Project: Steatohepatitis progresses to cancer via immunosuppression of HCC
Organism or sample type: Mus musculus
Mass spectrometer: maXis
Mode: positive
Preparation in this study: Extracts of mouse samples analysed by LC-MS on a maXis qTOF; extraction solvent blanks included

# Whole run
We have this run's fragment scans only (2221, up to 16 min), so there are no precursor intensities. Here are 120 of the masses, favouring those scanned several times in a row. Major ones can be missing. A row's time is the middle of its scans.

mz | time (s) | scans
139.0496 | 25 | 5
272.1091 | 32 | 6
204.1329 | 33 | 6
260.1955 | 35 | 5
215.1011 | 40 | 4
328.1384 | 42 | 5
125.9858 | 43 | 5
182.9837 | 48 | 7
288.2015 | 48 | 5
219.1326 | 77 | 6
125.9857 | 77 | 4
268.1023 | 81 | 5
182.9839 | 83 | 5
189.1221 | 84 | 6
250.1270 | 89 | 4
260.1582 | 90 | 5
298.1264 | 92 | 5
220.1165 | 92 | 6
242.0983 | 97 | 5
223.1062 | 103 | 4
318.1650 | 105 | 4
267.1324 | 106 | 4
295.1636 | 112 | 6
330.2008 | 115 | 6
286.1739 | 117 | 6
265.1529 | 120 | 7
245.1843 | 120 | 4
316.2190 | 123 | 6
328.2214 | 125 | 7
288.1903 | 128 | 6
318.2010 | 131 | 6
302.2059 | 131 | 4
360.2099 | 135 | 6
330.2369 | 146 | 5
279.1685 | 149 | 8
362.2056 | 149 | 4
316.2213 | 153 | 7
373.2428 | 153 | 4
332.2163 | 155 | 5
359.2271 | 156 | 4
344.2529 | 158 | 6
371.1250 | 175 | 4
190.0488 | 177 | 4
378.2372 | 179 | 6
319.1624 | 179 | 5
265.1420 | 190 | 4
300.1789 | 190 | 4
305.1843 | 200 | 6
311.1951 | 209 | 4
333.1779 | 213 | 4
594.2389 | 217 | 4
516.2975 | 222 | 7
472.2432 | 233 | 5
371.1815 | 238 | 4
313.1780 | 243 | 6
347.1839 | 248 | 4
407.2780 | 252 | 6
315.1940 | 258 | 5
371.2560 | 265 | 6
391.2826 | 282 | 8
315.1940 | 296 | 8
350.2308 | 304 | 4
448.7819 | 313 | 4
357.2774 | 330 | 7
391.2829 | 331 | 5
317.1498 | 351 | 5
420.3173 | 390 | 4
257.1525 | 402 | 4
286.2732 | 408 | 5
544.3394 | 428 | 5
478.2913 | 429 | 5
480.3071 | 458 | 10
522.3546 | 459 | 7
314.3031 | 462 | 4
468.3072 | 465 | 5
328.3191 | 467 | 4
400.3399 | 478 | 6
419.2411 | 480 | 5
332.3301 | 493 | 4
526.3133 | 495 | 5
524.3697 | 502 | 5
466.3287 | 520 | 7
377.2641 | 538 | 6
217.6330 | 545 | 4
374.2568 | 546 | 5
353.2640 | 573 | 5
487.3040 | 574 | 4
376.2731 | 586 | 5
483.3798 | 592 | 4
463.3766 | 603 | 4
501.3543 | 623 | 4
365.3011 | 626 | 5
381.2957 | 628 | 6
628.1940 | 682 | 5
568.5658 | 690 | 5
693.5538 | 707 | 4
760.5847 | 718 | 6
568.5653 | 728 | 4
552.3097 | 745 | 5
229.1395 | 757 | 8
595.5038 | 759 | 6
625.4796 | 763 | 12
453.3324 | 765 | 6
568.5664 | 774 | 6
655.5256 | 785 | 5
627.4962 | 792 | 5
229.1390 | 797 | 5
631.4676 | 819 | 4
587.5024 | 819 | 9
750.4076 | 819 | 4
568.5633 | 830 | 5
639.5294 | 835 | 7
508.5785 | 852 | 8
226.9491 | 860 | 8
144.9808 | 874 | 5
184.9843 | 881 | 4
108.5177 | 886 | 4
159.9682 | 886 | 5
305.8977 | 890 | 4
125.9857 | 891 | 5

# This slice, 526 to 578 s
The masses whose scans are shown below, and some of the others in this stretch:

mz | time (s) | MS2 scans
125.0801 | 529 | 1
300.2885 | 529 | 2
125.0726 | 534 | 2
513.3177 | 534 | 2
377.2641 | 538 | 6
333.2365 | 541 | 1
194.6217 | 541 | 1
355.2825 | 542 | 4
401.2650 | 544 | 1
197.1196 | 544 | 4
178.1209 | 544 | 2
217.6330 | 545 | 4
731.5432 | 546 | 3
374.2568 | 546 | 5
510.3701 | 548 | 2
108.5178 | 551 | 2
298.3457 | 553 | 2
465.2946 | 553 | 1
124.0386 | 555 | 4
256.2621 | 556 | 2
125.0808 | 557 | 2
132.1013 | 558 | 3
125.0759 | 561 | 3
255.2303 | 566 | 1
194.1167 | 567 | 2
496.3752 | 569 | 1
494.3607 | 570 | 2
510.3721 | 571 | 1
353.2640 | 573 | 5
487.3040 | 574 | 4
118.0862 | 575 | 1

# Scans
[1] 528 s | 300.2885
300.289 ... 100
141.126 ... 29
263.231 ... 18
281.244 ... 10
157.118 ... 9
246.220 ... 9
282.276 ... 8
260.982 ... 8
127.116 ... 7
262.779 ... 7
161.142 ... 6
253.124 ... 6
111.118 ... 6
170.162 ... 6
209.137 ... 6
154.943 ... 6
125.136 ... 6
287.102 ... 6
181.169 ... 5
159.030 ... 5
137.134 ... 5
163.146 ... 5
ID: Best ion formula, uncertain: C18H38NO2+.

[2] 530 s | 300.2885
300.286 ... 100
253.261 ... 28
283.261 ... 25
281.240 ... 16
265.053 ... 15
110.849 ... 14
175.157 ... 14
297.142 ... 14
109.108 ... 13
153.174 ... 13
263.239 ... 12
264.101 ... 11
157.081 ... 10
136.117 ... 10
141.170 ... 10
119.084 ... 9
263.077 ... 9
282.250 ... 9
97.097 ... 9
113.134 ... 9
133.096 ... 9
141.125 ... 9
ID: Best ion formula, uncertain: C18H38NO2+.

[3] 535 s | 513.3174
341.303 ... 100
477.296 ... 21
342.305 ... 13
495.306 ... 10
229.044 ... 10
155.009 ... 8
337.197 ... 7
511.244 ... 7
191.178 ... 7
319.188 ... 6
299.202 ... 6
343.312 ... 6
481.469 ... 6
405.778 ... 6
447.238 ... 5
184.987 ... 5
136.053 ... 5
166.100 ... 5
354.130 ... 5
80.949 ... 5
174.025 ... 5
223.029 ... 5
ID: Tentatively the lipid LPG 18:0 (C24H49O9P, [M+H]+). Estimated probability 0.52.
Peak assignments: 495.306: C24H48O8P+; 477.296: C24H46O7P+; 341.303: C21H41O3+; 191.178: C14H23+; 155.009: C3H8O5P+

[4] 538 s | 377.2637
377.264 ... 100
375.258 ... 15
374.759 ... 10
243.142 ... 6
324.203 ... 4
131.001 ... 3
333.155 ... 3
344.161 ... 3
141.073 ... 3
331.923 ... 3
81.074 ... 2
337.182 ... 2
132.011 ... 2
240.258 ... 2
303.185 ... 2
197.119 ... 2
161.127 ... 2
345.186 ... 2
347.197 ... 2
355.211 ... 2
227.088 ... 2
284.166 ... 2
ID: Best ion formula, uncertain: C21H38NaO4+. This ion alone may not settle the call.

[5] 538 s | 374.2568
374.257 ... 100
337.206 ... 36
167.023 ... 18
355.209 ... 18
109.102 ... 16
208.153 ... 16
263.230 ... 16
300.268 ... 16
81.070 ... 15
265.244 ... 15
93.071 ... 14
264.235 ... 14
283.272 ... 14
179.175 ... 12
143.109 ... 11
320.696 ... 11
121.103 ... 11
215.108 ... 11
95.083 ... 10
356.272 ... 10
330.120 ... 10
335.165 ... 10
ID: Fragments with one fitting formula: 109.102 C8H13+, 93.071 C7H9+. No confident formula. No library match.

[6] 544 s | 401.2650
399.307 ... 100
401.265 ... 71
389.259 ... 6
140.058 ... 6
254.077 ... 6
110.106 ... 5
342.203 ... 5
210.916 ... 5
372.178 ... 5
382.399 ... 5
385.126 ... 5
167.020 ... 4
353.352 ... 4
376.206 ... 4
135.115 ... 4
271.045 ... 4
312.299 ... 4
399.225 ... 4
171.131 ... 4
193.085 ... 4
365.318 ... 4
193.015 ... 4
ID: Best ion formula, uncertain: C23H38NaO4+. This scan alone may not settle the call. Some main peaks are unassigned, so the spectrum may be mixed.

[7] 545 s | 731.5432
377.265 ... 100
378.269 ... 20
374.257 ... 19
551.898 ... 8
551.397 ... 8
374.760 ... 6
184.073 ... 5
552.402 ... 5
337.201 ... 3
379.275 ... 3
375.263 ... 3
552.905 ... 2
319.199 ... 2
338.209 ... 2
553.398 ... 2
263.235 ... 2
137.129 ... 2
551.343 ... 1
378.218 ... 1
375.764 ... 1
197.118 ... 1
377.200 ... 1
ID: The ion is C42H76NaO8+. Estimated probability 0.99.

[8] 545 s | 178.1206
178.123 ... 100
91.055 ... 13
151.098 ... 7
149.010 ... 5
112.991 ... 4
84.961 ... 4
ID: Best ion formula, uncertain: C11H16NO+. This scan alone may not settle the call. Estimated probability 0.68.
Peak assignments: 178.123: C11H16NO+ precursor; 91.055: C7H7+

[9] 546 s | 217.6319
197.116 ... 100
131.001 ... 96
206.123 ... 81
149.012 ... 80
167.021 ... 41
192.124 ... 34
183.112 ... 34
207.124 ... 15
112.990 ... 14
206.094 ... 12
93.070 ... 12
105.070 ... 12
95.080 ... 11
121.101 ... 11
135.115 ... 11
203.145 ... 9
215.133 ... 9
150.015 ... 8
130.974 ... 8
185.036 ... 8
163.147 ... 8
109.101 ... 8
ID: No confident formula. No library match.

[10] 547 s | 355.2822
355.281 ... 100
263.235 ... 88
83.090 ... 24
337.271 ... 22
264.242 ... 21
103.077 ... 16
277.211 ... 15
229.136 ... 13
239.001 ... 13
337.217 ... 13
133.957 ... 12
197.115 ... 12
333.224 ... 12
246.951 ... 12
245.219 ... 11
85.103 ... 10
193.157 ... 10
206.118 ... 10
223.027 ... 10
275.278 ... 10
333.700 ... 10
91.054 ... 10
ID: The ion is C21H39O4+. This scan alone may not settle the call.

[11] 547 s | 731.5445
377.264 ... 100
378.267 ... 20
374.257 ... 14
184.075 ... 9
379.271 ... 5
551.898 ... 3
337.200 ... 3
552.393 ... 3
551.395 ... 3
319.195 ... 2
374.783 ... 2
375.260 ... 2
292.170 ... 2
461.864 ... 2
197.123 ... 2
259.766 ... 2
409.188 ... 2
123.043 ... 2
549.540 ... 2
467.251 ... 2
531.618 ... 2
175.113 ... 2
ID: The ion is C42H76NaO8+. Estimated probability 0.99.

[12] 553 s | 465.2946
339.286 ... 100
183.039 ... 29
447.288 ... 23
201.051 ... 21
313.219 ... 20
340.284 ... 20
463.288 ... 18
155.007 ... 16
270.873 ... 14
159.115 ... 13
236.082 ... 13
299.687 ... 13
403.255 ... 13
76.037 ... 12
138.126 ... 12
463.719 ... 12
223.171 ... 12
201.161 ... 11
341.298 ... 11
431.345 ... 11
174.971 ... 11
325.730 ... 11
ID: Best ion formula, uncertain: C23H46O7P+. This scan alone may not settle the call.

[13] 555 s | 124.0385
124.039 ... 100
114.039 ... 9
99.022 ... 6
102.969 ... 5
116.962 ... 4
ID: Best ion formula, uncertain: C6H6NO2+. This scan alone may not settle the call.

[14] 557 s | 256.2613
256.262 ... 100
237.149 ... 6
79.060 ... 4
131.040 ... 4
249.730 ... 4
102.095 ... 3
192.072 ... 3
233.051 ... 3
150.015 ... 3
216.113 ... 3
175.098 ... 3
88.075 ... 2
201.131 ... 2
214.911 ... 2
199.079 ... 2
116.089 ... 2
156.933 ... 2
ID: Best ion formula, uncertain: C16H34NO+. This scan alone may not settle the call.

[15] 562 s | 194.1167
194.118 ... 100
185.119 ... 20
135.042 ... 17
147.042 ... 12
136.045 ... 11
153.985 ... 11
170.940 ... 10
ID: Best ion formula, uncertain: C11H16NO2+. This scan alone may not settle the call.

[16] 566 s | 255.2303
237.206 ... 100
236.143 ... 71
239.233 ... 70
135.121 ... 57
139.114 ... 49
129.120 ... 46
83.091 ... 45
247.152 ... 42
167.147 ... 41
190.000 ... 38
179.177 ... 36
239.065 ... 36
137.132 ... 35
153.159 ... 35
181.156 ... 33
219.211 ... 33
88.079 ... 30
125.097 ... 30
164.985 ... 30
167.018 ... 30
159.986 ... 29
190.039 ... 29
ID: The ion is C16H31O2+. This scan alone may not settle the call. Some main peaks are unassigned, so the spectrum may be mixed.

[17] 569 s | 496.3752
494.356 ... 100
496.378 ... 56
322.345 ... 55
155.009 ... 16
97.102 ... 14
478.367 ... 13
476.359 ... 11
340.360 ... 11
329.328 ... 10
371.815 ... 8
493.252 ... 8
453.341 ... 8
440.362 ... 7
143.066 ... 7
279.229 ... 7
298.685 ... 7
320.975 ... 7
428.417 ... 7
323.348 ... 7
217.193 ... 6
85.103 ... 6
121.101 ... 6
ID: The ion is C25H55NO6P+. This scan alone may not settle the call.

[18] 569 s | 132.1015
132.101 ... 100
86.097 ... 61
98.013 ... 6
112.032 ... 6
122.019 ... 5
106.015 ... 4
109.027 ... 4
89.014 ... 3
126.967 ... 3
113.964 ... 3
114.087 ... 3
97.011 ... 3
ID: Tentatively Leucine, CC(C)CC(N)C(=O)O or a related isomer (C6H13NO2, [M+H]+). Estimated probability 0.52. Likely class: Carboxylic acids and derivatives.
Peak assignments: 132.101: C6H14NO2+ precursor; 86.097: C5H12N+

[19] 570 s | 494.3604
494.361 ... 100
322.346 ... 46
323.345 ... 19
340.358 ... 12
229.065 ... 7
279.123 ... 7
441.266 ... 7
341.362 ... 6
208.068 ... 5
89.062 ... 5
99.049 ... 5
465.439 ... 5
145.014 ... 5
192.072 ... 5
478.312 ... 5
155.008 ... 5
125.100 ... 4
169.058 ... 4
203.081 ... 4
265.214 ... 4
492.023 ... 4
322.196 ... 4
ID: Best ion formula, uncertain: C25H53NO6P+. Estimated probability 0.62.
Peak assignments: 494.361: C25H53NO6P+ precursor; 340.358: C22H46NO+; 322.346: C22H44N+; 265.214: C17H29O2+; 203.081: C9H16O3P+

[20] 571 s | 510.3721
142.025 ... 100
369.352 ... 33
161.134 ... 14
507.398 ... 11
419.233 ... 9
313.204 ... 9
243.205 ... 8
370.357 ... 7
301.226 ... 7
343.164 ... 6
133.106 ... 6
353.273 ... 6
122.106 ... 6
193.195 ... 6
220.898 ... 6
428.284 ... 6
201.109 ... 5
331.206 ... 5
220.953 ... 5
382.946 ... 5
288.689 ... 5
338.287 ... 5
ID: Tentatively CC(C)CCCC(C)C1CCC2C3CC=C4CC(OP(=O)(O)OCCN)CCC4(C)C3CCC12C or a related isomer (C29H52NO4P, [M+H]+). This scan alone may not settle the call. Estimated probability 0.68.
Peak assignments: 369.352: C27H45+; 331.206: C17H32O4P+; 193.195: C14H25+; 161.134: C12H17+; 142.025: C2H9NO4P+
Structure candidates for C29H52NO4P [M+H]+, most likely first: CC(C)CCCC(C)C1CCC2C3CC=C4CC(OP(=O)(O)OCCN)CCC4(C)C3CCC12C 0.35; other 0.65

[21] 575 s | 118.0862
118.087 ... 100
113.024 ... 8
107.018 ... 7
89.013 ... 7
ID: Best ion formula, uncertain: C5H12NO2+.

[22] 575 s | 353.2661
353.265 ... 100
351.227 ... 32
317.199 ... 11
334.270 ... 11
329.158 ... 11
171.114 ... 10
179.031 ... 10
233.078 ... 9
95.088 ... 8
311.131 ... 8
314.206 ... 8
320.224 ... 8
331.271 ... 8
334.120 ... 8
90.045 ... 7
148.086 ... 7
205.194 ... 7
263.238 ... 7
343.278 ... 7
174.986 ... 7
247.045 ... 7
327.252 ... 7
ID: Best ion formula, uncertain: C21H37O4+. This scan alone may not settle the call.

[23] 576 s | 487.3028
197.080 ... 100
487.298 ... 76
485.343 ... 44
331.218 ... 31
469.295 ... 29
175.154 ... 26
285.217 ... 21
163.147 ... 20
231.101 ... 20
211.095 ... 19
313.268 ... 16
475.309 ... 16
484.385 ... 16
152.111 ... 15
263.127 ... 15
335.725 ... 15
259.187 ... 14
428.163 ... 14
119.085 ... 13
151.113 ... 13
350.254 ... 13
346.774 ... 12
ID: Precursor loses H2O to 469.295. Fragments with one fitting formula: 151.113 C10H15O+. No confident formula. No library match.

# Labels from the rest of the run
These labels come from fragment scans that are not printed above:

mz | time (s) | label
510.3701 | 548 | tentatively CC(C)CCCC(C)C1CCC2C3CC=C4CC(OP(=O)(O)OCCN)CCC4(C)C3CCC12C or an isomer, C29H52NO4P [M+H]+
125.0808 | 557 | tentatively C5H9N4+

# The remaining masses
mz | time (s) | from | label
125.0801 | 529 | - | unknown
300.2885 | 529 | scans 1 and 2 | tentatively C18H38NO2+
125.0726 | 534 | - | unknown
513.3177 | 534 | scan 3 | tentatively LPG 18:0, C24H49O9P [M+H]+
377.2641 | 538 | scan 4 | tentatively C21H38NaO4+
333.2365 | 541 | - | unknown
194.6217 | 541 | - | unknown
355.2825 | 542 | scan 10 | probably C21H39O4+
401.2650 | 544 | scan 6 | tentatively C23H38NaO4+ (the spectrum may be mixed)
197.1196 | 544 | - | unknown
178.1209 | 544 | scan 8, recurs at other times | tentatively C11H16NO+ (perhaps background, or a peak's tail)
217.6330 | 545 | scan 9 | unknown
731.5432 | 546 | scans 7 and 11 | C42H76NaO8+
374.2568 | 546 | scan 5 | unknown
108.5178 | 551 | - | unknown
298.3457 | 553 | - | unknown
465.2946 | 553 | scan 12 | tentatively C23H46O7P+
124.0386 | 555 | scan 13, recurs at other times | tentatively C6H6NO2+ (perhaps background, or a peak's tail)
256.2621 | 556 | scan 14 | tentatively C16H34NO+
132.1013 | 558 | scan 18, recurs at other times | tentatively Leucine or an isomer, C6H13NO2 [M+H]+ (perhaps background, or a peak's tail)
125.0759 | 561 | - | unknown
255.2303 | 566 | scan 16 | probably C16H31O2+ (the spectrum may be mixed)
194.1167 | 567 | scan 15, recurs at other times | tentatively C11H16NO2+ (perhaps background, or a peak's tail)
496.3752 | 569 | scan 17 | probably C25H55NO6P+
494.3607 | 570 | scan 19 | tentatively C25H53NO6P+
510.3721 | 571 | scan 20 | tentatively CC(C)CCCC(C)C1CCC2C3CC=C4CC(OP(=O)(O)OCCN)CCC4(C)C3CCC12C or an isomer, C29H52NO4P [M+H]+
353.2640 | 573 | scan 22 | tentatively C21H37O4+
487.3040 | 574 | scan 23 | unknown
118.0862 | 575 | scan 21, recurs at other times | tentatively C5H12NO2+ (perhaps background, or a peak's tail)